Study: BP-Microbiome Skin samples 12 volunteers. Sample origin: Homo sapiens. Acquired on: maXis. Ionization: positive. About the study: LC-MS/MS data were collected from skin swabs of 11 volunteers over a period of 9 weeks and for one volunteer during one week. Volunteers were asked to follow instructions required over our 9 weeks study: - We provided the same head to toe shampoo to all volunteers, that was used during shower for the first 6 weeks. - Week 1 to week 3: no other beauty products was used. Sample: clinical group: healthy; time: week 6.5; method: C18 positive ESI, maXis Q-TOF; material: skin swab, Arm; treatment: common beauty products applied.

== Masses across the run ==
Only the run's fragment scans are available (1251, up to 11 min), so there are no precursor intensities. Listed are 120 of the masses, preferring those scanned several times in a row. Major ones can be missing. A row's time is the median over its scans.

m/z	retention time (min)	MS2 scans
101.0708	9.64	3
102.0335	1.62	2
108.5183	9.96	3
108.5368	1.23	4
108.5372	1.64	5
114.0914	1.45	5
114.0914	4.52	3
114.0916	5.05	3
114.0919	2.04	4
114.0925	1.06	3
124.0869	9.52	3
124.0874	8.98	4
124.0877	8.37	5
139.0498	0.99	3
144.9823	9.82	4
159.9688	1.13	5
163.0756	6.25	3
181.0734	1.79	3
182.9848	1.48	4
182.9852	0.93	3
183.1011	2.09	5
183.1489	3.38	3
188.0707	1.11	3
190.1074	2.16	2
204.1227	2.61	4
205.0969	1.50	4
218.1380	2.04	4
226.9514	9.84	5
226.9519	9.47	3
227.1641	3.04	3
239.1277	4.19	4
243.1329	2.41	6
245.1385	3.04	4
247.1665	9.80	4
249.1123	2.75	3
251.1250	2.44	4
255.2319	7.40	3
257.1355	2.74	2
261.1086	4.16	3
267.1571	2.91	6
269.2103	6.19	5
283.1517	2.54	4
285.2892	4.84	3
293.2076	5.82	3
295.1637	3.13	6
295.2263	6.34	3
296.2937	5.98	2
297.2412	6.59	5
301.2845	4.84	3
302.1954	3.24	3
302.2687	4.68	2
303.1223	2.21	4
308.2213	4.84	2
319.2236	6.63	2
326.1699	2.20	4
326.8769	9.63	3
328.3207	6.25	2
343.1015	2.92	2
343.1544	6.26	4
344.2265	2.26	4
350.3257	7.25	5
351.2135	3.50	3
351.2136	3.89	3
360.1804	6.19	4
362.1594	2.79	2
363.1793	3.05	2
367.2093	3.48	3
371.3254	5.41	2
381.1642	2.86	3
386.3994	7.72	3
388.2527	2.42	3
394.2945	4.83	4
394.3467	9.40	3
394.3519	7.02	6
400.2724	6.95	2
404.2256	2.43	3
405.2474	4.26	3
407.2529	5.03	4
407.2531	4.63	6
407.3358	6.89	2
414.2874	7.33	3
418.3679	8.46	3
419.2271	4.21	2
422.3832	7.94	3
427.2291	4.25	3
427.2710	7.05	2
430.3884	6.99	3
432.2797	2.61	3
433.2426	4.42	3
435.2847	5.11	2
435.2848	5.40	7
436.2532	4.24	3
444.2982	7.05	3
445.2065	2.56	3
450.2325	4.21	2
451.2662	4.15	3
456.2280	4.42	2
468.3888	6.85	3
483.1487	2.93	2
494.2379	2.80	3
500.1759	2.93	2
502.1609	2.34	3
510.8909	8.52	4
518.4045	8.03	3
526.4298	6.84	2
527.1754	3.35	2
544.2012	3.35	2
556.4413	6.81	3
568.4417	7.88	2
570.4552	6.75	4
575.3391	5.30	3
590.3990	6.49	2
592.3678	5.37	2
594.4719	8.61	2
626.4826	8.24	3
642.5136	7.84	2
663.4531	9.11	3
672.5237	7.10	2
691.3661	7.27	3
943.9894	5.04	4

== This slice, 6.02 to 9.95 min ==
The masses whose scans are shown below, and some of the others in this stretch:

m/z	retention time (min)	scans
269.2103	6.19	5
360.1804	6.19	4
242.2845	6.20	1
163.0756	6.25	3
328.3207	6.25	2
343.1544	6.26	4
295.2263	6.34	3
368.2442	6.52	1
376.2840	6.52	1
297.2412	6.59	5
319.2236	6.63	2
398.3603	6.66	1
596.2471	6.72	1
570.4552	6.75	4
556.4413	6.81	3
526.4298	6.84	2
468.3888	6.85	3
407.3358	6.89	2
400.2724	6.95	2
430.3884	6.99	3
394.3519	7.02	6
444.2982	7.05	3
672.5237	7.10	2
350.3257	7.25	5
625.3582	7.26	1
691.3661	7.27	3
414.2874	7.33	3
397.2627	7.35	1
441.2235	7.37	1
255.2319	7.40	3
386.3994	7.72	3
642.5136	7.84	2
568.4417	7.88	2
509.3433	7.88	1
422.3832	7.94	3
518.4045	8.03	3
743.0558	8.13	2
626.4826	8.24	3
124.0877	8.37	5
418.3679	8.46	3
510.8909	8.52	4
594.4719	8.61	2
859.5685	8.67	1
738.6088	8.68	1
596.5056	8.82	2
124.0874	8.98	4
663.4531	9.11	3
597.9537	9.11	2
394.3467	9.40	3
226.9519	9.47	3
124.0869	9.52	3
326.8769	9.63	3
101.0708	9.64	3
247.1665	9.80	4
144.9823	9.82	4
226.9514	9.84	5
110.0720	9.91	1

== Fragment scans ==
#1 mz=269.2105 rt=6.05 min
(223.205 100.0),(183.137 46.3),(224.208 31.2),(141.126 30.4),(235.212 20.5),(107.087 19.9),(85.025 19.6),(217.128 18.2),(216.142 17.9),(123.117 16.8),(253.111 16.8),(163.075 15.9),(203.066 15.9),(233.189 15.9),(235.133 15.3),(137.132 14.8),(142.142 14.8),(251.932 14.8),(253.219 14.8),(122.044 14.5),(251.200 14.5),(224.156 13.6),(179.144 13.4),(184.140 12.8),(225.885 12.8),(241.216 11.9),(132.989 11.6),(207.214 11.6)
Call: Composition C16H29O3+; not identified further. Much of the strong signal is not assigned to this ion.

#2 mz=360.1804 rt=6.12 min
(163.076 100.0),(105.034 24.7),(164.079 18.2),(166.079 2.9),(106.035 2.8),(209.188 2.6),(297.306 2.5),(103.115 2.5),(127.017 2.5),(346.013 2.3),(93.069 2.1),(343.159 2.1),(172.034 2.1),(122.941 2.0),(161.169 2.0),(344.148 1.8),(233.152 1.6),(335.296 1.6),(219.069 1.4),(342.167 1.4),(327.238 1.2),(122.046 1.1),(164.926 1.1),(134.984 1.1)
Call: Composition C20H26NO5+; not identified further. A better scan would help confirm this. (p = 0.92).
Assigned peaks: 105.034: C7H5O+; 163.076: C10H11O2+

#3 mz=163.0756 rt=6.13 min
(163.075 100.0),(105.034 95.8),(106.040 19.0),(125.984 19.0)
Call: Ion C10H11O2+, likely [M+H]+ of C10H10O2; structure open. (p = 0.90).
Possible structures for C10H10O2 [M+H]+ (probability): Benzoylacetone, CC(=O)CC(=O)c1ccccc1 0.30; Allyl benzoate, C=CCOC(=O)c1ccccc1 0.12; 1-(7-methoxycyclohepta-1,3,4,6-tetraen-1-yl)ethanone, COC1=CC=C=CC=C1C(C)=O 0.08; not listed 0.50
Assigned peaks: 105.034: C7H5O+ loss of C3H6O; 163.075: C10H11O2+ (precursor)

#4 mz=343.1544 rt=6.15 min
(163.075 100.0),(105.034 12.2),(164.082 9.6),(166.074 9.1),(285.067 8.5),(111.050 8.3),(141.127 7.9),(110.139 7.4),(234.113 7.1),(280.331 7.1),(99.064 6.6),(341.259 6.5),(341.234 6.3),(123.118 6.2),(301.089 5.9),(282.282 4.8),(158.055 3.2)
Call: [M+H]+ of C20H22O5; best candidate, uncertain: Di(propylene glycol) dibenzoate, CC(COCC(C)OC(=O)c1ccccc1)OC(=O)c1ccccc1. A better scan would help confirm this. (p = 0.53).
Possible structures for C20H22O5 [M+H]+ (probability): Di(propylene glycol) dibenzoate, CC(COCC(C)OC(=O)c1ccccc1)OC(=O)c1ccccc1 0.53; 3-(3-benzoyloxypropoxy)propyl benzoate, O=C(OCCCOCCCOC(=O)c1ccccc1)c1ccccc1 0.09; 2-(2-benzoyloxypropoxy)propyl benzoate, CC(COC(=O)c1ccccc1)OCC(C)OC(=O)c1ccccc1 0.07; 3-(2-benzoyloxypropoxy)propyl benzoate, CC(COCCCOC(=O)c1ccccc1)OC(=O)c1ccccc1 0.03; not listed 0.28
Assigned peaks: 105.034: C7H5O+; 123.118: C9H15+; 141.127: C9H17O+; 163.075: C10H11O2+

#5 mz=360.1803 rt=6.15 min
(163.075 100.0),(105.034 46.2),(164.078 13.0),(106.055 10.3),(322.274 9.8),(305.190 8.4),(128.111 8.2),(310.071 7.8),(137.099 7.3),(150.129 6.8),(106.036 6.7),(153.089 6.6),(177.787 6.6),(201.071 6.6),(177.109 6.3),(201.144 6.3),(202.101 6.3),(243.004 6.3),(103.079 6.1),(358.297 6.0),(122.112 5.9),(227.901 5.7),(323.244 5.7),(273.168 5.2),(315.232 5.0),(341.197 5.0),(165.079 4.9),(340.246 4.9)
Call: Elutes with scan 4, and the two masses fit one molecule, C20H22O5, as [M+H]+ there and [M+NH4]+ here. The ion is then C20H26NO5+.
Assigned peaks: 105.034: C7H5O+; 163.075: C10H11O2+

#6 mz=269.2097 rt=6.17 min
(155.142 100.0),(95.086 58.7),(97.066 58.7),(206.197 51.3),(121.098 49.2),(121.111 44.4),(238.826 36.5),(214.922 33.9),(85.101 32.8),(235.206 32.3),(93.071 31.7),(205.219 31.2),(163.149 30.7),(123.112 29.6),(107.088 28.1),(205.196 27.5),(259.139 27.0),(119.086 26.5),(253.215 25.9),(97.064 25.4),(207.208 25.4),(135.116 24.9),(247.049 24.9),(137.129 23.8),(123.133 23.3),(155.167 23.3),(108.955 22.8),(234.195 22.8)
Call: Ion formula probably C16H29O3+. A better scan would help confirm this. Much of the strong signal is not assigned to this ion.

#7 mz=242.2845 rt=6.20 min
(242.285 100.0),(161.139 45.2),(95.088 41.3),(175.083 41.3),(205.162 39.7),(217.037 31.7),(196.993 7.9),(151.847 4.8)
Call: Ion formula probably C16H36N+. Much of the strong signal is not assigned to this ion.

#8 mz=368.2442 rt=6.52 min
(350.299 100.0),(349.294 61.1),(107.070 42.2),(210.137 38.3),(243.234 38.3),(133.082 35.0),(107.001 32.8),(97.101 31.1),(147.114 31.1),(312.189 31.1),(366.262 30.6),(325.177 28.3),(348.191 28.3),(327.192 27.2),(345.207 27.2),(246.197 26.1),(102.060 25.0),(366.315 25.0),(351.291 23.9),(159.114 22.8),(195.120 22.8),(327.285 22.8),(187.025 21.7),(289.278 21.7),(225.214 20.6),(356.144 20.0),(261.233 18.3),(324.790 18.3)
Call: Ion formula probably C20H34NO5+. Much of the strong signal is not assigned to this ion.

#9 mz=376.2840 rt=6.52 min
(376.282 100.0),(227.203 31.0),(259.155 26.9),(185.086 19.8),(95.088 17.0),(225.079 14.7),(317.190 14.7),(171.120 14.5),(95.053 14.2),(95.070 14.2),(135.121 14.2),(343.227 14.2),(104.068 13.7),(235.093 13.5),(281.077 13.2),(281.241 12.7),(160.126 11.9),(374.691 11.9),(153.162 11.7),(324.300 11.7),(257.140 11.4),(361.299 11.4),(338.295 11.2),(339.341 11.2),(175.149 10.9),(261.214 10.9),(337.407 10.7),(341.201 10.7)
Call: Ion formula probably C23H38NO3+. Much of the strong signal is not assigned to this ion.

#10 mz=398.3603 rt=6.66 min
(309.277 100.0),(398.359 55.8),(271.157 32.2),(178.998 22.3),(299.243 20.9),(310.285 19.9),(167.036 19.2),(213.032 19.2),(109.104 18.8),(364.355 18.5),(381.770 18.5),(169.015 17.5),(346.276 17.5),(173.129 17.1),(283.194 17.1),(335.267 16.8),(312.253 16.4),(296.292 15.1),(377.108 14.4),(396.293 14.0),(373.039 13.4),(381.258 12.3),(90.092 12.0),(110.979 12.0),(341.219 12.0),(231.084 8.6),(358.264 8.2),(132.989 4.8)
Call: Ion formula probably C24H48NO3+. A better scan would help confirm this.

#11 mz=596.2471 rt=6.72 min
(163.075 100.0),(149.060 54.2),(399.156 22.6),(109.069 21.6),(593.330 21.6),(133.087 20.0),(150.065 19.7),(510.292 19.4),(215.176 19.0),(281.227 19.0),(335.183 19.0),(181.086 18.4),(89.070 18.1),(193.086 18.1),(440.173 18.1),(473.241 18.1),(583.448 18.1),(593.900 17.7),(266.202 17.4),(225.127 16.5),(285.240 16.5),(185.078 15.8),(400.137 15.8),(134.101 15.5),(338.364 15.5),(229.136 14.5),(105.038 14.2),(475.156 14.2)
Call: Candidate ion formulas, none certain: C27H38N3O12+ 0.11. Low-mass fragments fit 89.070 C3H9N2O+.

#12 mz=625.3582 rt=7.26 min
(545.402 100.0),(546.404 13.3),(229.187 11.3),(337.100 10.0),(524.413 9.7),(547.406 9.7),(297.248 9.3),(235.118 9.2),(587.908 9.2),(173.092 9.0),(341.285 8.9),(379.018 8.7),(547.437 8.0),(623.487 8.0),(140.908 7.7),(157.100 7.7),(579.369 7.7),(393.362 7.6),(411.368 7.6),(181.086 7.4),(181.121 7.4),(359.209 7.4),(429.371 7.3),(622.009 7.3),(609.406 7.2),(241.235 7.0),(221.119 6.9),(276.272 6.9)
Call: Ion C28H58NaO11S+, likely [M+Na]+ of C28H58O11S; structure open. A better scan would help confirm this. (p = 0.78).
Possible structures for C28H58O11S [M+Na]+ (probability): CCCCCCCCCCCCCCOCCOCCOCCOCCOCCOCCOCCOS(=O)(=O)O 0.36; not listed 0.64
Assigned peaks: 181.086: C10H13O3+; 235.118: C10H19O6+; 411.368: C26H51OS+; 545.402: C28H58NaO8+ loss of SO3; 579.369: C27H56NaO11+ loss of CH2S

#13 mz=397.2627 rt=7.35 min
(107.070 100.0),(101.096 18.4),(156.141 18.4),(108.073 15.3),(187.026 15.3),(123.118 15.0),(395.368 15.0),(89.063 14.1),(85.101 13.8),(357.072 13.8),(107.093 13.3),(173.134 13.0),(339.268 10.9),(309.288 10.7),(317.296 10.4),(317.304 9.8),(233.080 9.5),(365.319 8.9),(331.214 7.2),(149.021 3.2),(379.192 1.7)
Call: Neutral losses: HPO3 to 317.296. Low-mass fragments fit 123.118 C9H15+, 107.070 C4H11O3+, 85.101 C6H13+.

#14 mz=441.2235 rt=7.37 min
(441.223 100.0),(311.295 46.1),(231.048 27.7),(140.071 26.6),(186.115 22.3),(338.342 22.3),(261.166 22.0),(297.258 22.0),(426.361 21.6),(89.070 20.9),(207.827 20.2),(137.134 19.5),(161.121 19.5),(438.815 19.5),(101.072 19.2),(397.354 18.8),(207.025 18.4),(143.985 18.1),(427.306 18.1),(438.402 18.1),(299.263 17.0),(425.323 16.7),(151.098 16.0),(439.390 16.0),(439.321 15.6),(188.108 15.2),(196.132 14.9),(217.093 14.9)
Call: Low-mass fragments fit 101.072 C4H9N2O+, 89.070 C3H9N2O+.

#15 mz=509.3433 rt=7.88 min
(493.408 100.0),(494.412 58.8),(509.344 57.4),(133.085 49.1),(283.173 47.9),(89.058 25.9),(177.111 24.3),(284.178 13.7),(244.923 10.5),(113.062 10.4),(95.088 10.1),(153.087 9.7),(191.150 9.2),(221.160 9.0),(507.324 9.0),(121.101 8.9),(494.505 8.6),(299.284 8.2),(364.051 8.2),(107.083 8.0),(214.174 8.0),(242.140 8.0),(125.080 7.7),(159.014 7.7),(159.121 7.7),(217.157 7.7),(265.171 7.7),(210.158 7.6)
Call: Low-mass fragments fit 121.101 C9H13+, 89.058 C4H9O2+. Possible markers: 89.058 (polyethylene glycol unit).

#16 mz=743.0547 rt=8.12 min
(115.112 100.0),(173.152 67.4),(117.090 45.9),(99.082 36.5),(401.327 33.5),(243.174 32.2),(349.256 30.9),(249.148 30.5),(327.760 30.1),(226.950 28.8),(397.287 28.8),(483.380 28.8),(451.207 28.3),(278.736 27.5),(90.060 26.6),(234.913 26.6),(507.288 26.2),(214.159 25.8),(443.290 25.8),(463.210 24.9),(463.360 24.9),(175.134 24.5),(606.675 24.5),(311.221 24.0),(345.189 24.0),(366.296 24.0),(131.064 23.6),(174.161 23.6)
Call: Low-mass fragments fit 174.161 C8H20N3O+, 99.082 C6H11O+.

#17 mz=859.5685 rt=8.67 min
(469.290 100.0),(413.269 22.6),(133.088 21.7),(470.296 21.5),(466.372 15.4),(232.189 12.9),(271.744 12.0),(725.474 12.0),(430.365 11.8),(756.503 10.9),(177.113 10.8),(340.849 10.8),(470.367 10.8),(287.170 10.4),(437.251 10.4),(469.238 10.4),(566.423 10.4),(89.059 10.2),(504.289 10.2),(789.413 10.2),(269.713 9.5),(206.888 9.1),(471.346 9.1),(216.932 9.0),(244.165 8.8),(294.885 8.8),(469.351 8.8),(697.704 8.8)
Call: Low-mass fragments fit 89.059 C4H9O2+.

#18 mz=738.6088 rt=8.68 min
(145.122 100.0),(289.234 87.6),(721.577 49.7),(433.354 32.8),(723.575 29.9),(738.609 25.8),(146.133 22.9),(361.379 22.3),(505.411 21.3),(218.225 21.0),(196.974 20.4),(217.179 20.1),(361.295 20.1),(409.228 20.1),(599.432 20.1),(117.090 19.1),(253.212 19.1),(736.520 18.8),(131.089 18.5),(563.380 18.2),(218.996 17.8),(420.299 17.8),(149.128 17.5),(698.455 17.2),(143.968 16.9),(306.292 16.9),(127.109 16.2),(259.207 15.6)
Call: Neutral losses: NH3 to 721.577. Low-mass fragments fit 149.128 C6H17N2O2+.

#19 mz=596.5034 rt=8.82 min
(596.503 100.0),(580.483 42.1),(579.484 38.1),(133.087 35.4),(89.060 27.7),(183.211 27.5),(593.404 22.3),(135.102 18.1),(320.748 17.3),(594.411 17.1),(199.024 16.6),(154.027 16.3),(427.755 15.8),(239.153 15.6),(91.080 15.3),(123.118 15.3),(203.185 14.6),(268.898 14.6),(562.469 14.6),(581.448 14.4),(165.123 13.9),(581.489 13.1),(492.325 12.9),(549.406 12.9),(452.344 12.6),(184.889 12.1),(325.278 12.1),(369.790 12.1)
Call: Low-mass fragments fit 123.118 C9H15+, 89.060 C4H9O2+. Possible markers: 89.060 (polyethylene glycol unit).

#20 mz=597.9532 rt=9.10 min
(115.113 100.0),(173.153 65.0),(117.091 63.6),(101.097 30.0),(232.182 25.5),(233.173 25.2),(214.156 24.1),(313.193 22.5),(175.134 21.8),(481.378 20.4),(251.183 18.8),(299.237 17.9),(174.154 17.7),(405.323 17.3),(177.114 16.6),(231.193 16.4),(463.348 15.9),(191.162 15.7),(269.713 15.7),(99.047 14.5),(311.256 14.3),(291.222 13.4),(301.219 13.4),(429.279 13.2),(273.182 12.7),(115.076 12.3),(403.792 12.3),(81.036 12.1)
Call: Low-mass fragments fit 115.113 C7H15O+, 115.076 C6H11O2+, 101.097 C6H13O+.

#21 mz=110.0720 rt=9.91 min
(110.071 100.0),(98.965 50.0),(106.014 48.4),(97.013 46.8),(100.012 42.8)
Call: Ion formula probably C5H8N3+. A better scan would help confirm this. Much of the strong signal is not assigned to this ion.

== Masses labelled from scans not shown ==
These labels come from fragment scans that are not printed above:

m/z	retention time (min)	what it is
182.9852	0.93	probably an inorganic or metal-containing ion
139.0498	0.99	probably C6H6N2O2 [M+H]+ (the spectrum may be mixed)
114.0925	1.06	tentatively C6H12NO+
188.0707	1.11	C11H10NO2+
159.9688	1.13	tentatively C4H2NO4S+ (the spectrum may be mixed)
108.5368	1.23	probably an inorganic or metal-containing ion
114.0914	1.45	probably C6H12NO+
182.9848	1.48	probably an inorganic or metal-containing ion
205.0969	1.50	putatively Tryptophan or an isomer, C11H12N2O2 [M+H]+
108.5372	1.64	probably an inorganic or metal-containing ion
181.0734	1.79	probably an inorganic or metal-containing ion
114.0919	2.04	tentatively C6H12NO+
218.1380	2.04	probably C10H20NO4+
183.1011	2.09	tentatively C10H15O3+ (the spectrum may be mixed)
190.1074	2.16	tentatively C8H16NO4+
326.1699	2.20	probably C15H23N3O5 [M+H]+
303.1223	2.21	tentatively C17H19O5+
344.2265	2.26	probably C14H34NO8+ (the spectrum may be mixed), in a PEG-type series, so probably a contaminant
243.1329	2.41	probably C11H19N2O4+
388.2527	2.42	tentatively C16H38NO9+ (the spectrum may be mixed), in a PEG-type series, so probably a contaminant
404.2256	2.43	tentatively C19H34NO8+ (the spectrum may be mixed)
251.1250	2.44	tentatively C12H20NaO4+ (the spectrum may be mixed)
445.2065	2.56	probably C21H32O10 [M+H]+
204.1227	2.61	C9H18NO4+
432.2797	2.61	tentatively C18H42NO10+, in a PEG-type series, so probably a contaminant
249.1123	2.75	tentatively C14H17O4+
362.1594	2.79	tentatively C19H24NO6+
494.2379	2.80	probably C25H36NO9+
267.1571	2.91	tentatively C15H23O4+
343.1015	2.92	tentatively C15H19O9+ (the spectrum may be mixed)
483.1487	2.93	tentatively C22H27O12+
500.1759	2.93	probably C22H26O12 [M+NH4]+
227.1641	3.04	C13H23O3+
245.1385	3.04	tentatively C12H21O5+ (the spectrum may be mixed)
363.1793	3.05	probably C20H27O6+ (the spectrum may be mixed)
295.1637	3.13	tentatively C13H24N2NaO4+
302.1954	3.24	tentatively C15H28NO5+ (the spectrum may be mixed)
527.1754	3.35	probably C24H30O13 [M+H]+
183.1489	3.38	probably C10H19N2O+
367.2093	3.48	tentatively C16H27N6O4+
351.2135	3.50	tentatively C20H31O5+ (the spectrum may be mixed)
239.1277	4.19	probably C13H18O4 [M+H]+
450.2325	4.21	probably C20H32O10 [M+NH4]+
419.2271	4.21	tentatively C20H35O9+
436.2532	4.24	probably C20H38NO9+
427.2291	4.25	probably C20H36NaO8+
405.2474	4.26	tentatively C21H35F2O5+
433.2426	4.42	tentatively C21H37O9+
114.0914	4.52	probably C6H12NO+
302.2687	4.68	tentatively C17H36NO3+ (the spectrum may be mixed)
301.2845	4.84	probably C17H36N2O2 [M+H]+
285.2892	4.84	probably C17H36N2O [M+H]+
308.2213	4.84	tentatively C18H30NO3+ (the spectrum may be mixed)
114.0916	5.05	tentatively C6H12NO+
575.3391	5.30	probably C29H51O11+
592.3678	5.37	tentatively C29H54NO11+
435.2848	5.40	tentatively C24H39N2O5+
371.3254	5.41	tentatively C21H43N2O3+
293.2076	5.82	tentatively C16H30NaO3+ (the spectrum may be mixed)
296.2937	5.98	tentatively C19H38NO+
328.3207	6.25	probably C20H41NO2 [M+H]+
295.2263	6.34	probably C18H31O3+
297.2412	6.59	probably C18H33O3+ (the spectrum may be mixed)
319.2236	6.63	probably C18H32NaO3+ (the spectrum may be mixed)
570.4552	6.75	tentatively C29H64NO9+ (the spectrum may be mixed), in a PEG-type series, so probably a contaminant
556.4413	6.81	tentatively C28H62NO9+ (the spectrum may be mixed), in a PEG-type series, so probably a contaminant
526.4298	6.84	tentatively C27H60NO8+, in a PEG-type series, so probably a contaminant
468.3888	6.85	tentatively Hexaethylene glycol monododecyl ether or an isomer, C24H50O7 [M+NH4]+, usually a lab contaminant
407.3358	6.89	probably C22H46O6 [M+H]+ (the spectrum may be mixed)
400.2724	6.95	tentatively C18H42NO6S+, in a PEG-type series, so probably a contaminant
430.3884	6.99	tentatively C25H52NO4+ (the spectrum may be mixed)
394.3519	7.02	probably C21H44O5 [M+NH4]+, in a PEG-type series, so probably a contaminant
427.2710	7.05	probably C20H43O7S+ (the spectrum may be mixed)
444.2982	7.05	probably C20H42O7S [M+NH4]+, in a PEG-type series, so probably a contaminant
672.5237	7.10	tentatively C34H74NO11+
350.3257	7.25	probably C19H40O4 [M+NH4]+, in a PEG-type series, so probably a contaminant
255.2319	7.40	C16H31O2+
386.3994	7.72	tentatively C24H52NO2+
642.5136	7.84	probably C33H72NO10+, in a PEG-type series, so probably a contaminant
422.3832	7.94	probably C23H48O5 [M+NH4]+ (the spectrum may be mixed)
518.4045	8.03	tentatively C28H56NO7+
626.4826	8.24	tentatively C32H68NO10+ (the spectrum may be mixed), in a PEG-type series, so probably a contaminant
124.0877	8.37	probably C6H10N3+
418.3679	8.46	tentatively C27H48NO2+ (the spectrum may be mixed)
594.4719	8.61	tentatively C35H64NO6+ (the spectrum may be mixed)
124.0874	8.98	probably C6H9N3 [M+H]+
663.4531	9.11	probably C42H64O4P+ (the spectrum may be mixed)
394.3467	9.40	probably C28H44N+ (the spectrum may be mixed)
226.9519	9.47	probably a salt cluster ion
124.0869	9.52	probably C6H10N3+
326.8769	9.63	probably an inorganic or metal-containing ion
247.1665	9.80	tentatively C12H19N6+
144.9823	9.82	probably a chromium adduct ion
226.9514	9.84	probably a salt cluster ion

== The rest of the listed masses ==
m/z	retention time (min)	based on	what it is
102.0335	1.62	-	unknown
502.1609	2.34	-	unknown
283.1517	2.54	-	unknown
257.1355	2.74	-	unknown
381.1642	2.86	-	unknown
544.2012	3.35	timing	probably [M+NH4]+ of the molecule that gives 527.1754 (C24H30O13)
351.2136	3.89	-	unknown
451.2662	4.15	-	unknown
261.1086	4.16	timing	probably [M+Na]+ of the molecule that gives 239.1277 (C13H18O4)
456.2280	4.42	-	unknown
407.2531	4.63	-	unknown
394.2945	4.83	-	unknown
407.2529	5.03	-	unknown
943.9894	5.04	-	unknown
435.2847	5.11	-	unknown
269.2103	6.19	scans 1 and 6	probably C16H29O3+ (the spectrum may be mixed)
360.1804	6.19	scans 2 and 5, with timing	probably [M+NH4]+ of the molecule that gives 343.1544 (tentatively Di(propylene glycol) dibenzoate), usually a lab contaminant
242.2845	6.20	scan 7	tentatively C16H36N+ (the spectrum may be mixed)
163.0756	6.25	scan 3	probably C10H10O2 [M+H]+
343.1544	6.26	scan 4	tentatively Di(propylene glycol) dibenzoate, C20H22O5 [M+H]+, usually a lab contaminant
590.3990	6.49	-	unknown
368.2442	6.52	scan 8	tentatively C20H34NO5+ (the spectrum may be mixed)
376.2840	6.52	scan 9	tentatively C23H38NO3+ (the spectrum may be mixed)
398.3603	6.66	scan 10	tentatively C24H48NO3+
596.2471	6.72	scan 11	unknown
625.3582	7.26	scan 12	probably C28H58O11S [M+Na]+
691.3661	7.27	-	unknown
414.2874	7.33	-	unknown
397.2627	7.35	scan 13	unknown
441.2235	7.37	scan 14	unknown
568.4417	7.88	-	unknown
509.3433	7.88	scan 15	unknown
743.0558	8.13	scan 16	unknown
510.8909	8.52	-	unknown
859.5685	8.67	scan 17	unknown
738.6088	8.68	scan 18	unknown
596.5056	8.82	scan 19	unknown
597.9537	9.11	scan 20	unknown
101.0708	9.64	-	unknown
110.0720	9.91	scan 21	tentatively C5H8N3+ (the spectrum may be mixed)
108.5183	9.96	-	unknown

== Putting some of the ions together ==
- At 3.35 min, 2 masses probably come from one molecule, C24H30O13: 527.1754 [M+H]+ and 544.2012 [M+NH4]+.
- At 4.19 min, 2 masses probably come from one molecule, C13H18O4: 239.1277 [M+H]+ and 261.1086 [M+Na]+.
- At 6.26 min, 2 masses probably come from one molecule, tentatively Di(propylene glycol) dibenzoate (C20H22O5), usually a lab contaminant: 343.1544 [M+H]+ and 360.1804 [M+NH4]+.